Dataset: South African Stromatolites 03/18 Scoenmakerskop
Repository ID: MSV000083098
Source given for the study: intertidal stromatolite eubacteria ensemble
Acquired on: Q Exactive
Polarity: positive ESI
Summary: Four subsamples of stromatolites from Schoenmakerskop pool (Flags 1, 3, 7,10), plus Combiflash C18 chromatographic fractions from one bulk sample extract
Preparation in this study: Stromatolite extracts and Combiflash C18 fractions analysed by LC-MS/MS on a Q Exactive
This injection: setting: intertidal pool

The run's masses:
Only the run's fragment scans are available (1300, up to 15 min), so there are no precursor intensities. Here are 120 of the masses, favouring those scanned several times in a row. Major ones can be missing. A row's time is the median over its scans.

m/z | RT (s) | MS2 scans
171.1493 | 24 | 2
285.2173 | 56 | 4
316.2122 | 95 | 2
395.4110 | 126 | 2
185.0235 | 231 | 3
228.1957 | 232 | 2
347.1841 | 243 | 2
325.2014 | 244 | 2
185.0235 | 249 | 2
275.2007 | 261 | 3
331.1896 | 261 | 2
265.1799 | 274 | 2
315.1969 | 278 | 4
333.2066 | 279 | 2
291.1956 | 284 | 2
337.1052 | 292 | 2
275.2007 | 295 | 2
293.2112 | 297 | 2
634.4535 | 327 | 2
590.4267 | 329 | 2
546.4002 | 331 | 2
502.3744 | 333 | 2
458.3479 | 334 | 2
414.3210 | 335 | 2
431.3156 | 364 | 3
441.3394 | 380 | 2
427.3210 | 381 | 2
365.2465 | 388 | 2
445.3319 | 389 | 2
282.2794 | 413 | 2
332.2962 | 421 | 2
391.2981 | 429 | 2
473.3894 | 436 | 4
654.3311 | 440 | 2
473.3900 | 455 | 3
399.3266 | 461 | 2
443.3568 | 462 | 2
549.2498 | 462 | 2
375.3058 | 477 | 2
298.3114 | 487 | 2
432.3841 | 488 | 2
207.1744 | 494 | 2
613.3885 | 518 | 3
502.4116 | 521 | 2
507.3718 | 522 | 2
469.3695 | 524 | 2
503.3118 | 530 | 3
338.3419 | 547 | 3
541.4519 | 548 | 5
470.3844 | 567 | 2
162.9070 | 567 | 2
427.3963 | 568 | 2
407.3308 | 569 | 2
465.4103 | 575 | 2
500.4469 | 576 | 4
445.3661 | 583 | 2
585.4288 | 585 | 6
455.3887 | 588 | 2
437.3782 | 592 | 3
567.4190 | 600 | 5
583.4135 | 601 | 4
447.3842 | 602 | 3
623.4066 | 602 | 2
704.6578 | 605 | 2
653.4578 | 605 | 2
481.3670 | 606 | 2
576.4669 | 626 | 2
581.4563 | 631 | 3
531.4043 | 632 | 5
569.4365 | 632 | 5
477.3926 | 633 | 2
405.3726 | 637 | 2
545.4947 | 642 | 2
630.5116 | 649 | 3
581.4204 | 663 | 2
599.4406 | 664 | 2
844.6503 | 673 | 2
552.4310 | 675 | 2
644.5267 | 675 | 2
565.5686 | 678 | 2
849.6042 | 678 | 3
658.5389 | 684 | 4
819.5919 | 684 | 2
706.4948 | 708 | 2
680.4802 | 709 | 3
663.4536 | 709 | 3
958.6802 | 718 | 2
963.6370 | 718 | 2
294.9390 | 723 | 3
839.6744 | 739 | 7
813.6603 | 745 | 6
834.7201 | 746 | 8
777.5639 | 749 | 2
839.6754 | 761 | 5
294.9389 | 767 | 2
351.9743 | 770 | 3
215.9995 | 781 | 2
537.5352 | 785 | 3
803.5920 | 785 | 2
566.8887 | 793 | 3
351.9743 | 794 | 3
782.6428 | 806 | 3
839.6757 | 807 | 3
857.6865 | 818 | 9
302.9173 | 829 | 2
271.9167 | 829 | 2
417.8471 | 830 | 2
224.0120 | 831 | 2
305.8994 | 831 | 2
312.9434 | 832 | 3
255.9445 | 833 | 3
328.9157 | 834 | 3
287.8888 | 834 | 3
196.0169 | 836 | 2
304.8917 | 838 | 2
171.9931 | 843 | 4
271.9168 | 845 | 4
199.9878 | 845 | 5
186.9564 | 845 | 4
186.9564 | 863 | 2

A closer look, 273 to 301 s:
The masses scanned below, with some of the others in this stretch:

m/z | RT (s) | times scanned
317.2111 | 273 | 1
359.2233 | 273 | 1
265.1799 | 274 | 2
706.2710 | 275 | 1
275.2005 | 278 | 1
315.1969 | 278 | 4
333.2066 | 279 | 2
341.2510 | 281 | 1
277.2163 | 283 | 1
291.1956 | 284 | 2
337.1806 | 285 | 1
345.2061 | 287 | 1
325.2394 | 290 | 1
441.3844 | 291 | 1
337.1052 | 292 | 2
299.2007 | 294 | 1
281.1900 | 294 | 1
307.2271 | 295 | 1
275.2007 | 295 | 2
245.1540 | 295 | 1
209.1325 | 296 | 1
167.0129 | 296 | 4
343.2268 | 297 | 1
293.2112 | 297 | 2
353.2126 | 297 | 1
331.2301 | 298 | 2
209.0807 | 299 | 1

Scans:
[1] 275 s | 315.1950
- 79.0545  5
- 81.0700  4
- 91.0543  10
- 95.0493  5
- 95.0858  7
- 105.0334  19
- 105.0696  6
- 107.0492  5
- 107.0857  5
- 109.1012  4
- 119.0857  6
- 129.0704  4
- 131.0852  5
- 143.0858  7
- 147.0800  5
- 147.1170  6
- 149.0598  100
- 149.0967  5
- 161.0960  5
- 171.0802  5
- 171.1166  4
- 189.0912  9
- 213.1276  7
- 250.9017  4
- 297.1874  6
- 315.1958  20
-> Composition C20H27O3+; not identified further. (p = 1.00).
Peak assignments: 79.0545 = C6H7+; 81.0700 = C6H9+; 91.0543 = C7H7+; 95.0493 = C6H7O+; 95.0858 = C7H11+; 105.0334 = C7H5O+; 105.0696 = C8H9+; 107.0492 = C7H7O+; 107.0857 = C8H11+; 109.1012 = C8H13+; 119.0857 = C9H11+; 129.0704 = C10H9+; 131.0852 = C10H11+; 143.0858 = C11H11+; 147.0800 = C10H11O+; 147.1170 = C11H15+; 149.0598 = C9H9O2+; 149.0967 = C10H13O+; 161.0960 = C11H13O+; 171.0802 = C12H11O+; 171.1166 = C13H15+; 189.0912 = C12H13O2+; 213.1276 = C15H17O+; 315.1958 = precursor

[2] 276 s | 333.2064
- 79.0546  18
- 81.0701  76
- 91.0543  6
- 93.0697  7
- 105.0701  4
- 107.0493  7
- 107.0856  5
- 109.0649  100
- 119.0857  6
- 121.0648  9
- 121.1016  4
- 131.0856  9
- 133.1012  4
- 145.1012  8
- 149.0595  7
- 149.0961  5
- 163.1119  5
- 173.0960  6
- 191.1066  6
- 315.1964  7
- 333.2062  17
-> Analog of Nandrolone (CC12CCC3C4CCC(=O)C=C4CCC3C1CCC2O); mass difference +58.0055, +C2H2O2. Formula C20H28O4, [M+H]+. The link is tentative.
Peak assignments: 79.0546 = C6H7+; 81.0701 = C6H9+; 91.0543 = C7H7+; 93.0697 = C7H9+; 105.0701 = C8H9+; 107.0493 = C7H7O+; 107.0856 = C8H11+; 109.0649 = C7H9O+; 119.0857 = C9H11+; 121.1016 = C9H13+; 131.0856 = C10H11+; 133.1012 = C10H13+; 145.1012 = C11H13+; 149.0595 = C9H9O2+; 149.0961 = C10H13O+; 191.1066 = C12H15O2+; 333.2062 = precursor

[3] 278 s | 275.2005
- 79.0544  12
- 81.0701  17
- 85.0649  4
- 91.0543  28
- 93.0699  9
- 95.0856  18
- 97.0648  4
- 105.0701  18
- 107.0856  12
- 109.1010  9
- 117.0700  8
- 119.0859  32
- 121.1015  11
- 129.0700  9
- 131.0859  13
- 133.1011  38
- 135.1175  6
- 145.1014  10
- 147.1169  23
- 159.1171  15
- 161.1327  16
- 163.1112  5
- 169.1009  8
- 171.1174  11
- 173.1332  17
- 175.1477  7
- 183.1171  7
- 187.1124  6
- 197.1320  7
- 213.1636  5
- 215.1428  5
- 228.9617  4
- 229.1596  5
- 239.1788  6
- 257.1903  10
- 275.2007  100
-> Composition C18H27O2+; not identified further. (p = 1.00). Class: Fatty Acyls.
Peak assignments: 79.0544 = C6H7+; 81.0701 = C6H9+; 85.0649 = C5H9O+; 91.0543 = C7H7+; 93.0699 = C7H9+; 95.0856 = C7H11+; 97.0648 = C6H9O+; 105.0701 = C8H9+; 107.0856 = C8H11+; 109.1010 = C8H13+; 117.0700 = C9H9+; 119.0859 = C9H11+; 121.1015 = C9H13+; 129.0700 = C10H9+; 131.0859 = C10H11+; 133.1011 = C10H13+; 135.1175 = C10H15+; 145.1014 = C11H13+; 147.1169 = C11H15+; 159.1171 = C12H15+; 161.1327 = C12H17+; 163.1112 = C11H15O+; 171.1174 = C13H15+; 173.1332 = C13H17+; 175.1477 = C13H19+; 187.1124 = C13H15O+ loss of C5H12O; 197.1320 = C15H17+; 213.1636 = C16H21+ loss of C2H6O2; 215.1428 = C15H19O+ loss of C3H8O; 229.1596 = C16H21O+ loss of C2H6O; 239.1788 = C18H23+ loss of 2 H2O; 257.1903 = C18H25O+ loss of H2O; 275.2007 = precursor

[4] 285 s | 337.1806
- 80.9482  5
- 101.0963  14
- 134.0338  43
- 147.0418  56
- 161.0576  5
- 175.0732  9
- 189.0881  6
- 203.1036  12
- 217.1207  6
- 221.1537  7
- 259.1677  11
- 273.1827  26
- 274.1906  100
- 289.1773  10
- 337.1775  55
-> Tentative composition C22H25O3+. This ion alone may not settle the call.

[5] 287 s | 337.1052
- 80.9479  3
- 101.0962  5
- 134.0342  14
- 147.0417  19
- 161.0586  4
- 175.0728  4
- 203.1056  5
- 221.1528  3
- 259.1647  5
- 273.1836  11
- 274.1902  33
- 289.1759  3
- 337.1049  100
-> Tentative composition C18H18NaO5+. A better scan would help confirm this.

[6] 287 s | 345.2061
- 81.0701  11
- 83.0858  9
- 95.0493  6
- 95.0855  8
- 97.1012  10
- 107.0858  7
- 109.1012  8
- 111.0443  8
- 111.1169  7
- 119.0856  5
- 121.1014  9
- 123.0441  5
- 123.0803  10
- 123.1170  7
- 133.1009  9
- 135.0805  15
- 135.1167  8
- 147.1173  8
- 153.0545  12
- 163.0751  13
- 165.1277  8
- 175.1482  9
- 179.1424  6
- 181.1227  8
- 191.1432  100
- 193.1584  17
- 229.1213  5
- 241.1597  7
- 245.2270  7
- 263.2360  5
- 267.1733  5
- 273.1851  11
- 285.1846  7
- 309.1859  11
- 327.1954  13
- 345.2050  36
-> Composition C21H29O4+; not identified further. (p = 0.99).
Peak assignments: 81.0701 = C6H9+; 83.0858 = C6H11+; 95.0493 = C6H7O+; 95.0855 = C7H11+; 97.1012 = C7H13+; 107.0858 = C8H11+; 109.1012 = C8H13+; 111.0443 = C6H7O2+; 111.1169 = C8H15+; 119.0856 = C9H11+; 121.1014 = C9H13+; 123.0441 = C7H7O2+; 123.0803 = C8H11O+; 123.1170 = C9H15+; 133.1009 = C10H13+; 135.0805 = C9H11O+; 135.1167 = C10H15+; 147.1173 = C11H15+; 153.0545 = C8H9O3+; 163.0751 = C10H11O2+; 165.1277 = C11H17O+; 175.1482 = C13H19+; 179.1424 = C12H19O+; 181.1227 = C11H17O2+; 191.1432 = C13H19O+; 193.1584 = C13H21O+; 229.1213 = C15H17O2+; 241.1597 = C17H21O+; 245.2270 = C18H29+ loss of C3O4; 267.1733 = C19H23O+ loss of C2H6O3; 273.1851 = C18H25O2+ loss of C3H4O2; 285.1846 = C19H25O2+ loss of C2H4O2; 309.1859 = C21H25O2+ loss of 2 H2O; 327.1954 = C21H27O3+ loss of H2O; 345.2050 = precursor

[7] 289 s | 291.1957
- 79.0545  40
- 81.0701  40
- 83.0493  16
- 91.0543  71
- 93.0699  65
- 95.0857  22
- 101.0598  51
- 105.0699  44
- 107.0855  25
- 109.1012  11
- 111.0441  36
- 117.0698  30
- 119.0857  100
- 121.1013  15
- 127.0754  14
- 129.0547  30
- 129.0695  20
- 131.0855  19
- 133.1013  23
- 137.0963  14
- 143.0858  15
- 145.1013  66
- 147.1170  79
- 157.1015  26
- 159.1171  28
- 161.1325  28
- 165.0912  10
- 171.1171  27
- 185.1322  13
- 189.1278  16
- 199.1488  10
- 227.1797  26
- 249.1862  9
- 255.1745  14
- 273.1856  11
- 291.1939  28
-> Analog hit: FA 18:4;O | [M+H-H2O]+ | delta +15.9949 | +O. That gives C18H27O3+. The formula is firmer than the structure.
Peak assignments: 79.0545 = C6H7+; 81.0701 = C6H9+; 83.0493 = C5H7O+; 91.0543 = C7H7+; 93.0699 = C7H9+; 95.0857 = C7H11+; 105.0699 = C8H9+; 107.0855 = C8H11+; 109.1012 = C8H13+; 111.0441 = C6H7O2+; 117.0698 = C9H9+; 119.0857 = C9H11+; 121.1013 = C9H13+; 131.0855 = C10H11+; 133.1013 = C10H13+; 137.0963 = C9H13O+; 143.0858 = C11H11+; 145.1013 = C11H13+; 147.1170 = C11H15+; 157.1015 = C12H13+; 159.1171 = C12H15+; 161.1325 = C12H17+; 165.0912 = C10H13O2+; 171.1171 = C13H15+; 185.1322 = C14H17+; 189.1278 = C13H17O+; 273.1856 = C18H25O2+ loss of H2O; 291.1939 = precursor

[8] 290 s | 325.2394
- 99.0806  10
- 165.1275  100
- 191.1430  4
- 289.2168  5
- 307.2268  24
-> Tentative composition C19H33O4+. (p = 0.69).
Peak assignments: 99.0806 = C6H11O+; 165.1275 = C11H17O+; 191.1430 = C13H19O+; 289.2168 = C19H29O2+ loss of 2 H2O; 307.2268 = C19H31O3+ loss of H2O

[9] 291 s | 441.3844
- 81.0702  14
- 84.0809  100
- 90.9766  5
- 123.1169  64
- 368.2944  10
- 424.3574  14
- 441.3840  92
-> C29H49N2O+; most likely C29H48N2O as [M+H]+. No structure assigned. (p = 0.79).
Ranked candidates for C29H48N2O [M+H]+: CCC=CCC=CCC=CCC=CCC=CCCCC(=O)NC1CC(C)(C)NC(C)(C)C1 (in silico) (18%); CC1(C)CC(NC(=O)C2=CCC3C4CCC5CCCCC5(C)C4CCC23C)CC(C)(C)N1 (8%); CC(C=CC=C(C)CCC1=C(C)CCCC1(C)C)=CC(=O)NC1CC(C)(C)NC(C)(C)C1 (in silico) (3%); none of these (71%)
Peak assignments: 81.0702 = C6H9+; 84.0809 = C5H10N+; 123.1169 = C9H15+; 368.2944 = C25H38NO+ loss of C4H11N; 424.3574 = C29H46NO+ loss of NH3; 441.3840 = precursor

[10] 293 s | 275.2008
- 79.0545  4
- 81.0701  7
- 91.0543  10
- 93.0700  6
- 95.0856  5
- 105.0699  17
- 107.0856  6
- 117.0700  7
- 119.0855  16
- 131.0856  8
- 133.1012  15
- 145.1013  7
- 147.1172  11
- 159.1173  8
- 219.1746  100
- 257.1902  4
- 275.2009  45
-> Composition C18H27O2+; not identified further. (p = 1.00).
Peak assignments: 79.0545 = C6H7+; 81.0701 = C6H9+; 91.0543 = C7H7+; 93.0700 = C7H9+; 95.0856 = C7H11+; 105.0699 = C8H9+; 107.0856 = C8H11+; 117.0700 = C9H9+; 119.0855 = C9H11+; 131.0856 = C10H11+; 133.1012 = C10H13+; 145.1013 = C11H13+; 147.1172 = C11H15+; 159.1173 = C12H15+; 219.1746 = C15H23O+ loss of C3H4O; 257.1902 = C18H25O+ loss of H2O; 275.2009 = precursor

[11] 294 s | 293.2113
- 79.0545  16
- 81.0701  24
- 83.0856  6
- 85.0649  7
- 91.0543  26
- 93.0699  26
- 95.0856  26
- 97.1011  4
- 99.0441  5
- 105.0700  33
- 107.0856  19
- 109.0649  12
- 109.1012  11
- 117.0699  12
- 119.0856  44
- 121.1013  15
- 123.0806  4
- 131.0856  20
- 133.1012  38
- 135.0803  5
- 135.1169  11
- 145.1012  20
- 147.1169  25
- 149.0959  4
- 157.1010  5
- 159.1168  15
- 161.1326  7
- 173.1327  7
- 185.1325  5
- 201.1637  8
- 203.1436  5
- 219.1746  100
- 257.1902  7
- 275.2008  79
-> Composition C18H29O3+; not identified further. (p = 1.00).
Peak assignments: 79.0545 = C6H7+; 81.0701 = C6H9+; 83.0856 = C6H11+; 85.0649 = C5H9O+; 91.0543 = C7H7+; 93.0699 = C7H9+; 95.0856 = C7H11+; 97.1011 = C7H13+; 99.0441 = C5H7O2+; 105.0700 = C8H9+; 107.0856 = C8H11+; 109.0649 = C7H9O+; 109.1012 = C8H13+; 117.0699 = C9H9+; 119.0856 = C9H11+; 121.1013 = C9H13+; 123.0806 = C8H11O+; 131.0856 = C10H11+; 133.1012 = C10H13+; 135.0803 = C9H11O+; 135.1169 = C10H15+; 145.1012 = C11H13+; 147.1169 = C11H15+; 149.0959 = C10H13O+; 157.1010 = C12H13+; 159.1168 = C12H15+; 161.1326 = C12H17+; 173.1327 = C13H17+; 201.1637 = C15H21+ loss of C3H8O3; 203.1436 = C14H19O+ loss of C4H10O2; 219.1746 = C15H23O+ loss of C3H6O2; 257.1902 = C18H25O+ loss of 2 H2O; 275.2008 = C18H27O2+ loss of H2O

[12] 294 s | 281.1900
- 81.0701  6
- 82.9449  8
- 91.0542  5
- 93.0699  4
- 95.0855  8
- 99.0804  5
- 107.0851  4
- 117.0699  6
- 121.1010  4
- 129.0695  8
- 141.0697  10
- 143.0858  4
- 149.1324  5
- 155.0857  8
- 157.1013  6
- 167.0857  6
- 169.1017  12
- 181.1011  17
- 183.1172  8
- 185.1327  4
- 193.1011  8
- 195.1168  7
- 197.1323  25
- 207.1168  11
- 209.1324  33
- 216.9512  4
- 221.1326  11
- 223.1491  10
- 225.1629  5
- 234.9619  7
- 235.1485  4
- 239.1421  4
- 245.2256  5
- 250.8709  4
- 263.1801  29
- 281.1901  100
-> Composition C20H25O+; not identified further. (p = 0.99).
Peak assignments: 81.0701 = C6H9+; 91.0542 = C7H7+; 93.0699 = C7H9+; 95.0855 = C7H11+; 99.0804 = C6H11O+; 107.0851 = C8H11+; 117.0699 = C9H9+; 121.1010 = C9H13+; 129.0695 = C10H9+; 141.0697 = C11H9+; 143.0858 = C11H11+; 149.1324 = C11H17+; 155.0857 = C12H11+; 157.1013 = C12H13+; 167.0857 = C13H11+; 169.1017 = C13H13+; 181.1011 = C14H13+; 183.1172 = C14H15+ loss of C6H10O; 185.1327 = C14H17+ loss of C6H8O; 193.1011 = C15H13+ loss of C5H12O; 195.1168 = C15H15+ loss of C5H10O; 197.1323 = C15H17+ loss of C5H8O; 207.1168 = C16H15+ loss of C4H10O; 209.1324 = C16H17+ loss of C4H8O; 221.1326 = C17H17+ loss of C3H8O; 223.1491 = C17H19+ loss of C3H6O; 225.1629 = C17H21+ loss of C3H4O; 235.1485 = C18H19+ loss of C2H6O; 239.1421 = C17H19O+ loss of C3H6; 263.1801 = C20H23+ loss of H2O; 281.1901 = precursor

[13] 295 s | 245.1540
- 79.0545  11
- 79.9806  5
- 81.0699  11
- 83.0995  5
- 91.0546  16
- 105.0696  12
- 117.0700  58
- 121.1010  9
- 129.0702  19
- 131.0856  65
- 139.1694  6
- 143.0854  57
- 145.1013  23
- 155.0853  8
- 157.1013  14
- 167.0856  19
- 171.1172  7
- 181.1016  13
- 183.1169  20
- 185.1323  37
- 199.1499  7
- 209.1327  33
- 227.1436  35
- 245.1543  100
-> Composition C16H21O2+; not identified further. (p = 1.00).
Peak assignments: 79.0545 = C6H7+; 81.0699 = C6H9+; 91.0546 = C7H7+; 105.0696 = C8H9+; 117.0700 = C9H9+; 121.1010 = C9H13+; 129.0702 = C10H9+; 131.0856 = C10H11+; 143.0854 = C11H11+; 145.1013 = C11H13+; 155.0853 = C12H11+ loss of C4H10O2; 157.1013 = C12H13+ loss of C4H8O2; 167.0856 = C13H11+; 171.1172 = C13H15+ loss of C3H6O2; 181.1016 = C14H13+; 183.1169 = C14H15+ loss of C2H6O2; 185.1323 = C14H17+ loss of C2H4O2; 209.1327 = C16H17+ loss of 2 H2O; 227.1436 = C16H19O+ loss of H2O; 245.1543 = precursor

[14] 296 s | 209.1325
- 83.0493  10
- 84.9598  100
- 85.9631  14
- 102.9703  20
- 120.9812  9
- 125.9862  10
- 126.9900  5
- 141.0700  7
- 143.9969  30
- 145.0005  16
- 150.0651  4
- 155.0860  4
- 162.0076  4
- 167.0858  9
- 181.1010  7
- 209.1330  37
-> Likely calcium adduct ion: CaC10H21N2+. (p = 0.58)

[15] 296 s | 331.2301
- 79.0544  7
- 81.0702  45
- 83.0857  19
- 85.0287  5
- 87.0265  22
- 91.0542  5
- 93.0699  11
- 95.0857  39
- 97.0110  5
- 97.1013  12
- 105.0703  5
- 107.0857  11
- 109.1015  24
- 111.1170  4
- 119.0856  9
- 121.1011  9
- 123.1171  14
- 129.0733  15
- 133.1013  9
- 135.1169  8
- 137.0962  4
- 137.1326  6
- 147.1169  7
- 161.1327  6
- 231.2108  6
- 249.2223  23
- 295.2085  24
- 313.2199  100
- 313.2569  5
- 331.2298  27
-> C18H35O3S+; most likely C18H34O3S as [M+H]+. No structure assigned. (p = 0.78).
Ranked candidates for C18H34O3S [M+H]+: O=C(O)CCCCCCCC1CCC(CCCCCCO)S1 (in silico) (7%); 8-[3-[(2R)-2-hydroxyoctyl]thiiran-2-yl]octanoic acid, CCCCCCC(O)CC1SC1CCCCCCCC(=O)O (4%); none of these (89%)
Peak assignments: 79.0544 = C6H7+; 81.0702 = C6H9+; 83.0857 = C6H11+; 85.0287 = C4H5O2+; 87.0265 = C4H7S+; 91.0542 = C7H7+; 93.0699 = C7H9+; 95.0857 = C7H11+; 97.0110 = C5H5S+; 97.1013 = C7H13+; 105.0703 = C8H9+; 107.0857 = C8H11+; 109.1015 = C8H13+; 111.1170 = C8H15+; 119.0856 = C9H11+; 121.1011 = C9H13+; 123.1171 = C9H15+; 129.0733 = C7H13S+; 133.1013 = C10H13+; 135.1169 = C10H15+; 137.0962 = C9H13O+; 137.1326 = C10H17+; 147.1169 = C11H15+; 161.1327 = C12H17+; 231.2108 = C17H27+; 249.2223 = C17H29O+; 295.2085 = C18H31OS+ loss of 2 H2O; 313.2199 = C18H33O2S+ loss of H2O; 331.2298 = precursor

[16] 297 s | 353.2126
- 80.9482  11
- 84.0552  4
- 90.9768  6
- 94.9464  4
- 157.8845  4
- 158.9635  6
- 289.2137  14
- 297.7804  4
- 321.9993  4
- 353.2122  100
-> Appears at about the same time as scan 15, and together they fit one molecule, C18H34O3S, as [M+H]+ there and [M+Na]+ here. The ion is then C18H34NaO3S+.

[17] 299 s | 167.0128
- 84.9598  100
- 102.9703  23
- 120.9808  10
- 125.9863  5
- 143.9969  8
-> Reads as inorganic or metal-containing ion. (p = 0.80)

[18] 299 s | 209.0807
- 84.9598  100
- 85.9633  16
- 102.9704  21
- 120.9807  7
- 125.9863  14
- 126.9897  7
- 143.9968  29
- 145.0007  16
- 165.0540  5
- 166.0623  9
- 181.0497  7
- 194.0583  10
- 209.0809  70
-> Composition C11H13O4+; not identified further. A better scan would help confirm this. Some main peaks are unassigned, so the spectrum may be mixed.

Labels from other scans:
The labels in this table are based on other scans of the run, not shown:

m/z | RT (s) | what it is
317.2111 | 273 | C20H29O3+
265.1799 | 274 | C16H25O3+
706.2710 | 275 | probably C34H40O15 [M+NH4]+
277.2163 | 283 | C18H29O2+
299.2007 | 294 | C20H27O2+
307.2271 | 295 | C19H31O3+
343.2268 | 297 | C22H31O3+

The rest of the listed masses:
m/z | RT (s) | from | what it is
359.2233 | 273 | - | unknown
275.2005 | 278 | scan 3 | C18H27O2+
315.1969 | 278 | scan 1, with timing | probably [M+H-H2O]+ of the molecule that gives 333.2066 (C20H28O4)
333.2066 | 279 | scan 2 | probably C20H28O4 [M+H]+
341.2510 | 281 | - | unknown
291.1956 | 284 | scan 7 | C18H27O3+
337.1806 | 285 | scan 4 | tentatively C22H25O3+
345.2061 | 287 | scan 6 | C21H29O4+
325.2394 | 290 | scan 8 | tentatively C19H33O4+
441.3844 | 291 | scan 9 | probably C29H48N2O [M+H]+
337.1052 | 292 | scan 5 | tentatively C18H18NaO5+
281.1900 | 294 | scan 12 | C20H25O+
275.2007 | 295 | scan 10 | C18H27O2+
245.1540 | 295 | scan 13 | C16H21O2+
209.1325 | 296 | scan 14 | probably a calcium adduct ion
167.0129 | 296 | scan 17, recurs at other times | probably an inorganic or metal-containing ion (perhaps background, or a peak's tail)
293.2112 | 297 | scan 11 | C18H29O3+
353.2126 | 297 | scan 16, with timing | probably [M+Na]+ of the molecule that gives 331.2301 (C18H34O3S)
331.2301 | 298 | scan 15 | probably C18H34O3S [M+H]+
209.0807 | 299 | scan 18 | probably C11H13O4+ (the spectrum may be mixed)

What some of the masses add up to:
- At 279 s, 2 masses probably come from one molecule, C20H28O4: 333.2066 [M+H]+ and 315.1969 [M+H-H2O]+.
- At 298 s, 2 masses probably come from one molecule, C18H34O3S: 331.2301 [M+H]+ and 353.2126 [M+Na]+.